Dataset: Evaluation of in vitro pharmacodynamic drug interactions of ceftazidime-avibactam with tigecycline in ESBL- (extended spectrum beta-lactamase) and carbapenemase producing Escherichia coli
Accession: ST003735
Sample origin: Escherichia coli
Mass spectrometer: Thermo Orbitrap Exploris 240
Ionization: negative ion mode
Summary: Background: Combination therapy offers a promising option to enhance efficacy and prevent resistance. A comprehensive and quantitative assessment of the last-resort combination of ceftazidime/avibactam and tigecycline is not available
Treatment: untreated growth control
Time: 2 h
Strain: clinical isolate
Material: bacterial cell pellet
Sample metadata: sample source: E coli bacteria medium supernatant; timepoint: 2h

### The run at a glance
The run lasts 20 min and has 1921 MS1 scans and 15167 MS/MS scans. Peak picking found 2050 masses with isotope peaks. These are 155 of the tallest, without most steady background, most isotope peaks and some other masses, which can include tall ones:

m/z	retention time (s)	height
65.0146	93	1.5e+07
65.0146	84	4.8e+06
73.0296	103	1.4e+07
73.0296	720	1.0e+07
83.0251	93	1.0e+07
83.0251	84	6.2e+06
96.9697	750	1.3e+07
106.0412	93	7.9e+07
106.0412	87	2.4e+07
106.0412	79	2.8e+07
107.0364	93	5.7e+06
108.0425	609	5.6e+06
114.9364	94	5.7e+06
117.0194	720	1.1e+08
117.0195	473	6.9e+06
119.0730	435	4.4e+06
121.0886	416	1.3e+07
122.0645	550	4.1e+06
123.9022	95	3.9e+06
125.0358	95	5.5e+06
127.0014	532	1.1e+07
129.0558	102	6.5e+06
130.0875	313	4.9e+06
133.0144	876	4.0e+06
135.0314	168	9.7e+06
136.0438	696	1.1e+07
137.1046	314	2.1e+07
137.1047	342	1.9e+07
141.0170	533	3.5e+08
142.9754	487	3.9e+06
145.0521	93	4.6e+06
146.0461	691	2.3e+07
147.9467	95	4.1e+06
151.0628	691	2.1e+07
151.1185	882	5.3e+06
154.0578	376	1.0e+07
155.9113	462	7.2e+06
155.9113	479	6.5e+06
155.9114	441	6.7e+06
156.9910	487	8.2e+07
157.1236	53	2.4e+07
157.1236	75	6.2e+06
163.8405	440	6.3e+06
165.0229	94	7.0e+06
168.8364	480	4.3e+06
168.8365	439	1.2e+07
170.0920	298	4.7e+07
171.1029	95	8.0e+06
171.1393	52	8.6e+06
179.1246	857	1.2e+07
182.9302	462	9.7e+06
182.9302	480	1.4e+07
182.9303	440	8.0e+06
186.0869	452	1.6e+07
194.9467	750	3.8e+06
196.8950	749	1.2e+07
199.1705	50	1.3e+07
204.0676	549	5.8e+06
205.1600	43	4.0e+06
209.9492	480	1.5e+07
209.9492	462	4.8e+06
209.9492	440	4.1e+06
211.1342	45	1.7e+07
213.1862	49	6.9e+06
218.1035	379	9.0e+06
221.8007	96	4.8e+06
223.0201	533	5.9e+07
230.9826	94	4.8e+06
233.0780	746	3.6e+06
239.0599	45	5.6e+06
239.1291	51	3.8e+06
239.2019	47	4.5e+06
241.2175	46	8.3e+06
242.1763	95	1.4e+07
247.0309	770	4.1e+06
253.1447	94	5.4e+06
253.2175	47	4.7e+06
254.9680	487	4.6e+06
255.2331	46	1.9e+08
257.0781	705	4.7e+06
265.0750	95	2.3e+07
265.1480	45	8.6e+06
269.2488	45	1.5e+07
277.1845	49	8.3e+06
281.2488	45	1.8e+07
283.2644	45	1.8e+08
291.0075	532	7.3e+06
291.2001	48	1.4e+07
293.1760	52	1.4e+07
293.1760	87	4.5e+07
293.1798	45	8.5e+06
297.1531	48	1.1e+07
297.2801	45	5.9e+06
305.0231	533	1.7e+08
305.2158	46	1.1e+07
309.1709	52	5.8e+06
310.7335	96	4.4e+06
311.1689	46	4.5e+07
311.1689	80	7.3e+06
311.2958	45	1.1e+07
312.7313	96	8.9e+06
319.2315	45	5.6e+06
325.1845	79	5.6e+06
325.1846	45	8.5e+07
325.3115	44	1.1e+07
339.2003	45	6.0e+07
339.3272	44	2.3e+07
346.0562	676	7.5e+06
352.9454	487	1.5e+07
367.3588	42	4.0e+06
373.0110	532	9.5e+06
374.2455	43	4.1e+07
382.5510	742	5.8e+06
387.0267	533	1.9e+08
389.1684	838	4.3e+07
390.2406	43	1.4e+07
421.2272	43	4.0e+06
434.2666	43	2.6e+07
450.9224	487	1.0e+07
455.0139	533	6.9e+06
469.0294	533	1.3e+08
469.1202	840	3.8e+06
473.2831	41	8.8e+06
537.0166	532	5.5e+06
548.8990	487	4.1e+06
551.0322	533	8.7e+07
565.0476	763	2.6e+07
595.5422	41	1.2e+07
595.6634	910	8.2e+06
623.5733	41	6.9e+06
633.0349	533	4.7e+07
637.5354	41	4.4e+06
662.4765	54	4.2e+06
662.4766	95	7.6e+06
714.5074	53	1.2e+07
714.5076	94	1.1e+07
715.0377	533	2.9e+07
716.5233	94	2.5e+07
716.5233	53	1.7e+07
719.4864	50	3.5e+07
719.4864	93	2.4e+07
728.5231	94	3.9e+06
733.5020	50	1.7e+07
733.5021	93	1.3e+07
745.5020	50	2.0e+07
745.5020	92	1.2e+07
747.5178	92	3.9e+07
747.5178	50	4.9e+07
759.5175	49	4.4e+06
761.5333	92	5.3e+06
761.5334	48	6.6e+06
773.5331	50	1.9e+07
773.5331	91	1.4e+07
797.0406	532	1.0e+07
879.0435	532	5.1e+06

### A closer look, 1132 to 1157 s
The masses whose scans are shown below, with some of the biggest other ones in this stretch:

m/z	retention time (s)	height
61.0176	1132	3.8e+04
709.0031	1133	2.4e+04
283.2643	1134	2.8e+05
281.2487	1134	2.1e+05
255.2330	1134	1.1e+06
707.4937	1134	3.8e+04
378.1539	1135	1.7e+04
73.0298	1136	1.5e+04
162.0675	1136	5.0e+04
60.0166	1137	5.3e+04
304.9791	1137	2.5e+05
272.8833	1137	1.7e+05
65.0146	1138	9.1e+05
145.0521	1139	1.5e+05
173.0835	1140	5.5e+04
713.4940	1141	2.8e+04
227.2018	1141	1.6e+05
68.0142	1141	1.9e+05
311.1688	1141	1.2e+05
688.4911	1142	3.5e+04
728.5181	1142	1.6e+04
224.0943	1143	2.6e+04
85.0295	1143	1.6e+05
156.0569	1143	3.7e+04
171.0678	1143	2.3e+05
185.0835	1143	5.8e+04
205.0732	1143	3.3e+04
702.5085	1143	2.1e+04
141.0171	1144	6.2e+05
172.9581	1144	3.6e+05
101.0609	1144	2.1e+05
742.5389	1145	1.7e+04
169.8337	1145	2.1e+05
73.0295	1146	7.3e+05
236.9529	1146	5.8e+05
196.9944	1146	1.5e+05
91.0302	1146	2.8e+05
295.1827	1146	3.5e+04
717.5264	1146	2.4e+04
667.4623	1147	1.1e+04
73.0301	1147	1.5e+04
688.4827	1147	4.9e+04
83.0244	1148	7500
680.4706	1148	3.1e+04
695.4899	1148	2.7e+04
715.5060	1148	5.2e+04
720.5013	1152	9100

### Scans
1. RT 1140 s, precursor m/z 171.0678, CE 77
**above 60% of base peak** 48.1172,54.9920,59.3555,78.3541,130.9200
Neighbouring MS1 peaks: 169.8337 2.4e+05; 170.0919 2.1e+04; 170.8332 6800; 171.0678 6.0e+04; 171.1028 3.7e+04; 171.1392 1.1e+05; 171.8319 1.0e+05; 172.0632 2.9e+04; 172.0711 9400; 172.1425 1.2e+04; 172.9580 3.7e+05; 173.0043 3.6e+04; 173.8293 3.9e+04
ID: Ion formula C9H7N4-; adduct and structure open. This scan alone may not settle the call. Much of the strong signal is not assigned to this ion. The spectrum may be mixed.

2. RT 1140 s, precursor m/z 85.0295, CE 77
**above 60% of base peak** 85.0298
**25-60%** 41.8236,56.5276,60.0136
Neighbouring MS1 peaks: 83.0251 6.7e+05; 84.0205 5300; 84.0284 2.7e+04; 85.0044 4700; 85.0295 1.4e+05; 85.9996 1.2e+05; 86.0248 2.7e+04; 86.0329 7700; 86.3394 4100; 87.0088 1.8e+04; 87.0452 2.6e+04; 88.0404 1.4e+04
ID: Ion formula C4H5O2-; adduct and structure open. This scan alone may not settle the call.

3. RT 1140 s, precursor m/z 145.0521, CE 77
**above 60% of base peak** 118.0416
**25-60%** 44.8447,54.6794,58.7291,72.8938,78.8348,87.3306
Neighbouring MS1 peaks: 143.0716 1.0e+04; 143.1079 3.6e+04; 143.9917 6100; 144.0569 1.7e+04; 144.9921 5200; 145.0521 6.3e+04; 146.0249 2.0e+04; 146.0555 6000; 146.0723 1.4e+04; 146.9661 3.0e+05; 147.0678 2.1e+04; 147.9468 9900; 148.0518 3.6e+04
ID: Ion formula C7H5N4-; adduct and structure open. Much of the strong signal is not assigned to this ion.

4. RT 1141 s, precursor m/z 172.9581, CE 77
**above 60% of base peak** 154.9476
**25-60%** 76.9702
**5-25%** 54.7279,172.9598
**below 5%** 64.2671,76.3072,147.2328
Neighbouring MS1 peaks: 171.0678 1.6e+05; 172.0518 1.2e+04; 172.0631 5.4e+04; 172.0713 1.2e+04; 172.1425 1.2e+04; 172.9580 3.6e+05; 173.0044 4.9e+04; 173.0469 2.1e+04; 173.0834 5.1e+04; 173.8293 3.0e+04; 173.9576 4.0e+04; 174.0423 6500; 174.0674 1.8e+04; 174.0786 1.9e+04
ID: Likely inorganic or metal-containing ion. This scan alone may not settle the call.

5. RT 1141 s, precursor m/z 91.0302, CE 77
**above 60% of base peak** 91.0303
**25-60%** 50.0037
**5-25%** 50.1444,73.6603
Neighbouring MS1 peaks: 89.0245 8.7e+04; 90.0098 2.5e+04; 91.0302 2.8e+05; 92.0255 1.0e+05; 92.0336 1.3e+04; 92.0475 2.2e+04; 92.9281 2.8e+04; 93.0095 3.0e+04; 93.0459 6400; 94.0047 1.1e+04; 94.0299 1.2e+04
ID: C5H3N2-; most likely C5H4N2 as [M-H]-. No structure assigned. This scan alone may not settle the call.
Chance of each structure for C5H4N2 [M-H]-: Pyrrole-2-carbonitrile, N#Cc1ccc[nH]1: 34% | 1H-pyrrole-3-carbonitrile, N#Cc1cc[nH]c1: 7% | pent-2-enedinitrile, N#CC=CCC#N: 3% | none of these: 56%
Fragment ions: 50.0037: C3N- (loss of C2H3N) | 91.0303: C5H3N2- (precursor)

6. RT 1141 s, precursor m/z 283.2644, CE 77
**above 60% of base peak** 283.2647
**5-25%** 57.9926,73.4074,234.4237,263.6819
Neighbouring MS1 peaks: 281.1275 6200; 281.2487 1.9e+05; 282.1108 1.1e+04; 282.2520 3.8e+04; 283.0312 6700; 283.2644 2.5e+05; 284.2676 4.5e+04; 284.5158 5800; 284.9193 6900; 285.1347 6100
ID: Ion formula C18H35O2-; adduct and structure open. This scan alone may not settle the call.

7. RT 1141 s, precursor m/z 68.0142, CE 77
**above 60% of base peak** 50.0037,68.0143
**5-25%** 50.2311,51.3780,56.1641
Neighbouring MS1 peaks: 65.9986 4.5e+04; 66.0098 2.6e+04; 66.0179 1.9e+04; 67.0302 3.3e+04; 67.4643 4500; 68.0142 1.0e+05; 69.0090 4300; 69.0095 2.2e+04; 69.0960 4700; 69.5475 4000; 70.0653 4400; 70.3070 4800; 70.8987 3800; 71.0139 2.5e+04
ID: C3H2NO-; most likely C3H3NO as [M-H]-. No structure assigned. This scan alone may not settle the call.
Fragment ions: 50.0037: C3N- (loss of H2O) | 68.0143: C3H2NO- (precursor)

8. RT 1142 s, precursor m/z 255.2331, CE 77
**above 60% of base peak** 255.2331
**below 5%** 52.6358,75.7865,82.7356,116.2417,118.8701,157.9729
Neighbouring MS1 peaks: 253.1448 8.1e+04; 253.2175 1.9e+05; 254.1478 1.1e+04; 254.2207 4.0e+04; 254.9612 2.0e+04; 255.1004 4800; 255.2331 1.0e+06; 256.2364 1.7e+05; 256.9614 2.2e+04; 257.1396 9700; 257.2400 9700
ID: Tentative composition C16H31O2-. This scan alone may not settle the call.

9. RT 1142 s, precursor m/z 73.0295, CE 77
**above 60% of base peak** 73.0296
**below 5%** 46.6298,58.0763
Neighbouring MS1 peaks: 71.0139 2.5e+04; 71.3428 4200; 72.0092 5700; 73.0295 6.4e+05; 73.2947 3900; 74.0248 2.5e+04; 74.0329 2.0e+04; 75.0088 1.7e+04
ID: Ion formula C3H5O2-; adduct and structure open. This scan alone may not settle the call.

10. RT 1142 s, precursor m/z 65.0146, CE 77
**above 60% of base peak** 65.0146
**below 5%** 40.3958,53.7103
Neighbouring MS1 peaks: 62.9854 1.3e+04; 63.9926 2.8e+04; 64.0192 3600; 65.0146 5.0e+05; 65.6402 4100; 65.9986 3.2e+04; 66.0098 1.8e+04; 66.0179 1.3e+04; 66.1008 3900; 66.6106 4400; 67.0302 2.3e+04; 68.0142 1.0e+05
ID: Ion formula C3HN2-; adduct and structure open. This scan alone may not settle the call.

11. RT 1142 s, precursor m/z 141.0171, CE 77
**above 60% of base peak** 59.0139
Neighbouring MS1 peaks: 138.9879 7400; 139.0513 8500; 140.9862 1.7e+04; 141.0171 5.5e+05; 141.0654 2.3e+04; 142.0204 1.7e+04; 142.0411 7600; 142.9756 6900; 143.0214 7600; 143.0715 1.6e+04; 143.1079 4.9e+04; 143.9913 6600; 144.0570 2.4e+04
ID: Tentative composition C4H6NaO4-. Another ion of the same compound would help confirm this.
Fragment ions: 59.0139: C2H3O2- (loss of C2H3NaO2)

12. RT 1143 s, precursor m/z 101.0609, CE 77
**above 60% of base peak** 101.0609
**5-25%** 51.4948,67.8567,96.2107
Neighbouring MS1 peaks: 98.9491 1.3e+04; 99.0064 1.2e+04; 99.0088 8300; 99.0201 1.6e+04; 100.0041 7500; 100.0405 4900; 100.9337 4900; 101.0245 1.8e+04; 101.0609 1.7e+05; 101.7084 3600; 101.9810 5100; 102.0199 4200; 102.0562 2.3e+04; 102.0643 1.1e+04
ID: Ion formula C5H9O2-; adduct and structure open. This scan alone may not settle the call.

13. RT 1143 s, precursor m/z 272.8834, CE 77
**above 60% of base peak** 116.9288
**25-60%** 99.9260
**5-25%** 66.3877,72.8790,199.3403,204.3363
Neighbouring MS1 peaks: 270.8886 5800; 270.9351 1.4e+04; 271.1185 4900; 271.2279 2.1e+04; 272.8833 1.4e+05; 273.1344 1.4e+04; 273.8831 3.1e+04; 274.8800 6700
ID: Likely inorganic or metal-containing ion. This scan alone may not settle the call.

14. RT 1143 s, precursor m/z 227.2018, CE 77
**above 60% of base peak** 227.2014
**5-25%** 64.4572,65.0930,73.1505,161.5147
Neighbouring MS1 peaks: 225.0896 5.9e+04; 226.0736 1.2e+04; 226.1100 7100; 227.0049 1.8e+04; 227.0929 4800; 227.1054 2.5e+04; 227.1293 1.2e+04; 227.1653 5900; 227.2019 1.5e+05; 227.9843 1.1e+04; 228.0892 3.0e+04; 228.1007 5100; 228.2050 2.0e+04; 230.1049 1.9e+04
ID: Ion formula C14H27O2-; adduct and structure open. This scan alone may not settle the call.

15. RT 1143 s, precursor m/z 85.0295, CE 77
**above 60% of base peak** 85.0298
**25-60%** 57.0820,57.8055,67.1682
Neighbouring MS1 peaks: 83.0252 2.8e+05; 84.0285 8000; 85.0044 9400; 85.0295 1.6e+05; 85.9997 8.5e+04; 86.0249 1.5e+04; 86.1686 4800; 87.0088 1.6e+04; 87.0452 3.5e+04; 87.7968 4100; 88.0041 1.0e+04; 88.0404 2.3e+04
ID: Tentative composition C4H5O2-. This scan alone may not settle the call.

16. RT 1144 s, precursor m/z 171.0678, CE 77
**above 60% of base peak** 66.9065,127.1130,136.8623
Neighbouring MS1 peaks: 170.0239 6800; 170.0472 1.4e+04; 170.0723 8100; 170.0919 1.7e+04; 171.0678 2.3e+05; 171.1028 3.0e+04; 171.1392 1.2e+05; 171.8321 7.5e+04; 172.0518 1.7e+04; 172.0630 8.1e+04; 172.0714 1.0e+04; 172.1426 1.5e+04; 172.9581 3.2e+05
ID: Ion formula C9H7N4-; adduct and structure open. This scan alone may not settle the call.

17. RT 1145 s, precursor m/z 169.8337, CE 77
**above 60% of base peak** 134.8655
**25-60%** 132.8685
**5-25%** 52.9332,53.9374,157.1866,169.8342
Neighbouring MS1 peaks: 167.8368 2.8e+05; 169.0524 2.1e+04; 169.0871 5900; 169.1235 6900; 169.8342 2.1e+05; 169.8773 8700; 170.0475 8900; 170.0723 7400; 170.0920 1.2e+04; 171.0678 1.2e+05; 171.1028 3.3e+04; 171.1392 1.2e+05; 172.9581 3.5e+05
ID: Likely inorganic or metal-containing ion.

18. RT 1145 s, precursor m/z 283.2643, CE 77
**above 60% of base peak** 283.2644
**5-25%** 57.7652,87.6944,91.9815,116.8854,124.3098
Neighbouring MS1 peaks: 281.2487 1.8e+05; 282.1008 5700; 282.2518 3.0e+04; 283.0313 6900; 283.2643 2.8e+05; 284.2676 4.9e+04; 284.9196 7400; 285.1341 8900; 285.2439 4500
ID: Ion formula C18H35O2-; adduct and structure open. This scan alone may not settle the call.

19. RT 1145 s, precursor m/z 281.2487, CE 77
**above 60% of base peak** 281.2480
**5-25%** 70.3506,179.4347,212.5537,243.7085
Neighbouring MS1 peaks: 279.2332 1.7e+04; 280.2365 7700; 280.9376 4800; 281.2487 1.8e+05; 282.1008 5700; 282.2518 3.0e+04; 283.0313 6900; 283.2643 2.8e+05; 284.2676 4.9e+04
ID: Ion formula C18H33O2-; adduct and structure open. This scan alone may not settle the call.

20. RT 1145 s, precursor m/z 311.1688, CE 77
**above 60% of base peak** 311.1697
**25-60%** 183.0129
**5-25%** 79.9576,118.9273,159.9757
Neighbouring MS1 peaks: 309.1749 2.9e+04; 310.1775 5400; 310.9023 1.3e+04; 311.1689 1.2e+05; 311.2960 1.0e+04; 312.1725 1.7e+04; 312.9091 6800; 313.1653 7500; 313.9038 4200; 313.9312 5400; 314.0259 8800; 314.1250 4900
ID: [M-H]- of C17H28O3S; probably C11-LAS, CCCCCCC(CCCC)c1ccc(S(=O)(=O)O)cc1 or a near isomer. Class: Benzene and substituted derivatives.
Chance of each structure for C17H28O3S [M-H]-: C11-LAS, CCCCCCC(CCCC)c1ccc(S(=O)(=O)O)cc1: 14% | 4-undecan-3-ylbenzenesulfonic acid, CCCCCCCCC(CC)c1ccc(S(=O)(=O)O)cc1: 6% | 2-undecan-4-ylbenzenesulfonic acid, CCCCCCCC(CCC)c1ccccc1S(=O)(=O)O: 4% | 4-undecylbenzenesulfonic acid, CCCCCCCCCCCc1ccc(S(=O)(=O)O)cc1: 3% | none of these: 73%
Fragment ions: 183.0129: C8H7O3S- (loss of C9H20) | 311.1697: C17H27O3S- (precursor)

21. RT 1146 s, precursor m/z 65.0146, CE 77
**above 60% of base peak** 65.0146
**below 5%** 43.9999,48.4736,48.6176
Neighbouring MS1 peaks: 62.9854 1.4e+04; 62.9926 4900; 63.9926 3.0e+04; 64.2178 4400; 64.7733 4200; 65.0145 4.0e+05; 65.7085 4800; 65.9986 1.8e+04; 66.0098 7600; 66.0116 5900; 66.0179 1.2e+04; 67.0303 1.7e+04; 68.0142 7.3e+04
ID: Ion formula C3HN2-; adduct and structure open. This scan alone may not settle the call.

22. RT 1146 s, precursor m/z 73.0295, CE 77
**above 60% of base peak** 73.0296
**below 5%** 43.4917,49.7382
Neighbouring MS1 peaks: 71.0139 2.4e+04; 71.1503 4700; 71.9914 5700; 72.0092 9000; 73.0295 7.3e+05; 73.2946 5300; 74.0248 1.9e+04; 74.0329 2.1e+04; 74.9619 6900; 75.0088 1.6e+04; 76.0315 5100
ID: Tentative composition C3H5O2-. This scan alone may not settle the call.

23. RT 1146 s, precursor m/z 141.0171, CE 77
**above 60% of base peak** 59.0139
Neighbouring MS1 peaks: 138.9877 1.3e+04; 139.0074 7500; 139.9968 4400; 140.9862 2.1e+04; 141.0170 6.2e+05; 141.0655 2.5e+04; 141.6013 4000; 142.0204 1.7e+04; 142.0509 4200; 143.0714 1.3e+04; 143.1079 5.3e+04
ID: Tentative composition C4H6NaO4-. Another ion of the same compound would help confirm this.
Fragment ions: 59.0139: C2H3O2- (loss of C2H3NaO2)

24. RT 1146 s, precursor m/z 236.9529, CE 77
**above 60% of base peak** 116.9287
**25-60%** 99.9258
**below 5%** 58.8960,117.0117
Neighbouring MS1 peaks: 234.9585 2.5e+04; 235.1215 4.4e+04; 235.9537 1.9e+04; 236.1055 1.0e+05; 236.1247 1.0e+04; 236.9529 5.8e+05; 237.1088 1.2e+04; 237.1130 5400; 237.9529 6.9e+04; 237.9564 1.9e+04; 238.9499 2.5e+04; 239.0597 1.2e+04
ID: Likely inorganic or metal-containing ion. This scan alone may not settle the call.

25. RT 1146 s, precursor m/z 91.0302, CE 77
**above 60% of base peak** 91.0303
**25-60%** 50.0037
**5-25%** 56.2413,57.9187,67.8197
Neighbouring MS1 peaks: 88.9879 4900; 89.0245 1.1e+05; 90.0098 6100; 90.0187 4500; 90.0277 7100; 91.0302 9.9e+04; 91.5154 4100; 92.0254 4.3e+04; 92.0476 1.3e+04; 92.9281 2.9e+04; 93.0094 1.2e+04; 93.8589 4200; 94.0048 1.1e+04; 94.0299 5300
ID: Ion formula C5H3N2-; adduct and structure open. This scan alone may not settle the call.

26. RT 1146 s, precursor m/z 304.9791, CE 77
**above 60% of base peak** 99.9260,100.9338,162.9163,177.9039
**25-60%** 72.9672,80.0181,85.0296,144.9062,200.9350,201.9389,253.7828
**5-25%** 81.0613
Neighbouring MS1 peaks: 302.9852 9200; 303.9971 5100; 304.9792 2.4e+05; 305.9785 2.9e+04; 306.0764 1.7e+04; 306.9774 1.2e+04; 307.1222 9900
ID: Likely inorganic or metal-containing ion.

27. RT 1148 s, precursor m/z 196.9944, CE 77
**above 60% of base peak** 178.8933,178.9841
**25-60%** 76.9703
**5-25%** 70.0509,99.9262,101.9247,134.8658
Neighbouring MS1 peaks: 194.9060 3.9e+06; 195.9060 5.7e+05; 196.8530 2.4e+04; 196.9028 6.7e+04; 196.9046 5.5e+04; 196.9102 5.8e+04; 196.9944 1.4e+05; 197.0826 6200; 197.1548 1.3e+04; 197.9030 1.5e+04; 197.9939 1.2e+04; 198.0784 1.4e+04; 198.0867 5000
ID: Likely inorganic or metal-containing ion. The spectrum may be mixed.

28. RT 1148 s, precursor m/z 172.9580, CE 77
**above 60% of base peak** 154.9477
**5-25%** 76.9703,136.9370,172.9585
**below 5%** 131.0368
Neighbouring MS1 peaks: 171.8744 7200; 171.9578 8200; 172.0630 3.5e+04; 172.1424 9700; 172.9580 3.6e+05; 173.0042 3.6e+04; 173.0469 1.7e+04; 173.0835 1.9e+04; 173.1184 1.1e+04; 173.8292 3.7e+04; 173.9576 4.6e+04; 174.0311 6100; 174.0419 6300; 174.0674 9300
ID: Tentative composition C2H5O5S2-. This scan alone may not settle the call.
Fragment ions: 76.9703: CHO2S- (loss of CH4O3S) | 136.9370: C2HO3S2- (loss of 2 H2O) | 154.9477: C2H3O4S2- (loss of H2O) | 172.9585: C2H5O5S2- (precursor)

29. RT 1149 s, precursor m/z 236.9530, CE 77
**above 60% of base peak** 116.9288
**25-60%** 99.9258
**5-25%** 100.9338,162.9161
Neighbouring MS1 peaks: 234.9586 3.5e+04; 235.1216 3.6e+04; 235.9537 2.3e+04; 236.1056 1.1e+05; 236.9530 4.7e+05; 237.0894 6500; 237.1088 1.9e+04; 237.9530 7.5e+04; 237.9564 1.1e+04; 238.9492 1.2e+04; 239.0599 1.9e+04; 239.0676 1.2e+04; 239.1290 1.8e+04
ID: Likely inorganic or metal-containing ion. This scan alone may not settle the call.

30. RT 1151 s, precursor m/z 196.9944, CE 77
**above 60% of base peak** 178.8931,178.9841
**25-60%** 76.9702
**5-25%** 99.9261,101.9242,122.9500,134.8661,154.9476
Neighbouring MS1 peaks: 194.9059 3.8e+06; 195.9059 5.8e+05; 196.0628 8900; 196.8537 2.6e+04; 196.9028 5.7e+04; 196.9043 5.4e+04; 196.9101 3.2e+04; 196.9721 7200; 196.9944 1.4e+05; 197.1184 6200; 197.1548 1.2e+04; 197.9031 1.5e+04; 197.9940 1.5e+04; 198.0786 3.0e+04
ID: Likely inorganic or metal-containing ion. The spectrum may be mixed.

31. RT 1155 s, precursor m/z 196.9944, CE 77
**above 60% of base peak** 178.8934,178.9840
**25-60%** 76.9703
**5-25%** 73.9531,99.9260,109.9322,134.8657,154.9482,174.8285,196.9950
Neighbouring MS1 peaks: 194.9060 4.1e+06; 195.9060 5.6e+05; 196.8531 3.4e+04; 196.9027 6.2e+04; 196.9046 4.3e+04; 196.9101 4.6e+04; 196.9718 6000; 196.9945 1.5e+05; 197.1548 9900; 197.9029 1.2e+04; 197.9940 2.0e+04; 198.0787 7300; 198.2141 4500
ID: Likely inorganic or metal-containing ion. The spectrum may be mixed.

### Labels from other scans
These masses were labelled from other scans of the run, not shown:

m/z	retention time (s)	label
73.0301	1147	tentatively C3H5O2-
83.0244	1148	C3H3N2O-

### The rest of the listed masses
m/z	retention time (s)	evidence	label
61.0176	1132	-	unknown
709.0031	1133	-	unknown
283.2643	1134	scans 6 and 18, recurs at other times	probably C18H35O2- (perhaps background, or a peak's tail)
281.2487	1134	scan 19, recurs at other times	probably C18H33O2- (perhaps background, or a peak's tail)
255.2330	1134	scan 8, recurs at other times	tentatively C16H31O2- (perhaps background, or a peak's tail)
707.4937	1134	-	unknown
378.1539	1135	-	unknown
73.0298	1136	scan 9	probably C3H5O2-
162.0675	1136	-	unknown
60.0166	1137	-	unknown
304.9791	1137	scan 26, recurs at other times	probably an inorganic or metal-containing ion (perhaps background, or a peak's tail)
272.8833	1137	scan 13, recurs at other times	probably an inorganic or metal-containing ion (perhaps background, or a peak's tail)
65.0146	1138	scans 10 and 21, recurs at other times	probably C3HN2- (perhaps background, or a peak's tail)
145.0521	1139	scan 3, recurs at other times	probably C7H5N4- (the spectrum may be mixed) (perhaps background, or a peak's tail)
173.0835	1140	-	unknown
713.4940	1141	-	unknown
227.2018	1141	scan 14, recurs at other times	probably C14H27O2- (perhaps background, or a peak's tail)
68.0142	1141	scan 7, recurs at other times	probably C3H3NO [M-H]- (perhaps background, or a peak's tail)
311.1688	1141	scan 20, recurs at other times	likely C11-LAS or an isomer, C17H28O3S [M-H]-, usually a lab contaminant (perhaps background, or a peak's tail)
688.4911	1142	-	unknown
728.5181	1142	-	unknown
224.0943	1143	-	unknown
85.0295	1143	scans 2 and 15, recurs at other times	probably C4H5O2- (perhaps background, or a peak's tail)
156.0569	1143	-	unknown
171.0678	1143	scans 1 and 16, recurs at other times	probably C9H7N4- (the spectrum may be mixed) (perhaps background, or a peak's tail)
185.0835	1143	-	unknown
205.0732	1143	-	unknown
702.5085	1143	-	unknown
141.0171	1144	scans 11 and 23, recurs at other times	tentatively C4H6NaO4- (perhaps background, or a peak's tail)
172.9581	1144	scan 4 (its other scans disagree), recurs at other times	probably an inorganic or metal-containing ion (perhaps background, or a peak's tail)
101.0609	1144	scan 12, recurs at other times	probably C5H9O2- (perhaps background, or a peak's tail)
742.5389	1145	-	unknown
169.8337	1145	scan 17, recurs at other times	probably an inorganic or metal-containing ion (perhaps background, or a peak's tail)
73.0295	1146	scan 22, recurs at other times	tentatively C3H5O2- (perhaps background, or a peak's tail)
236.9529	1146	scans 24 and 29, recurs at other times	probably an inorganic or metal-containing ion (perhaps background, or a peak's tail)
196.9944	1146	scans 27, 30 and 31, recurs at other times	probably an inorganic or metal-containing ion (perhaps background, or a peak's tail)
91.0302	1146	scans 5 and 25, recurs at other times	probably C5H4N2 [M-H]- (perhaps background, or a peak's tail)
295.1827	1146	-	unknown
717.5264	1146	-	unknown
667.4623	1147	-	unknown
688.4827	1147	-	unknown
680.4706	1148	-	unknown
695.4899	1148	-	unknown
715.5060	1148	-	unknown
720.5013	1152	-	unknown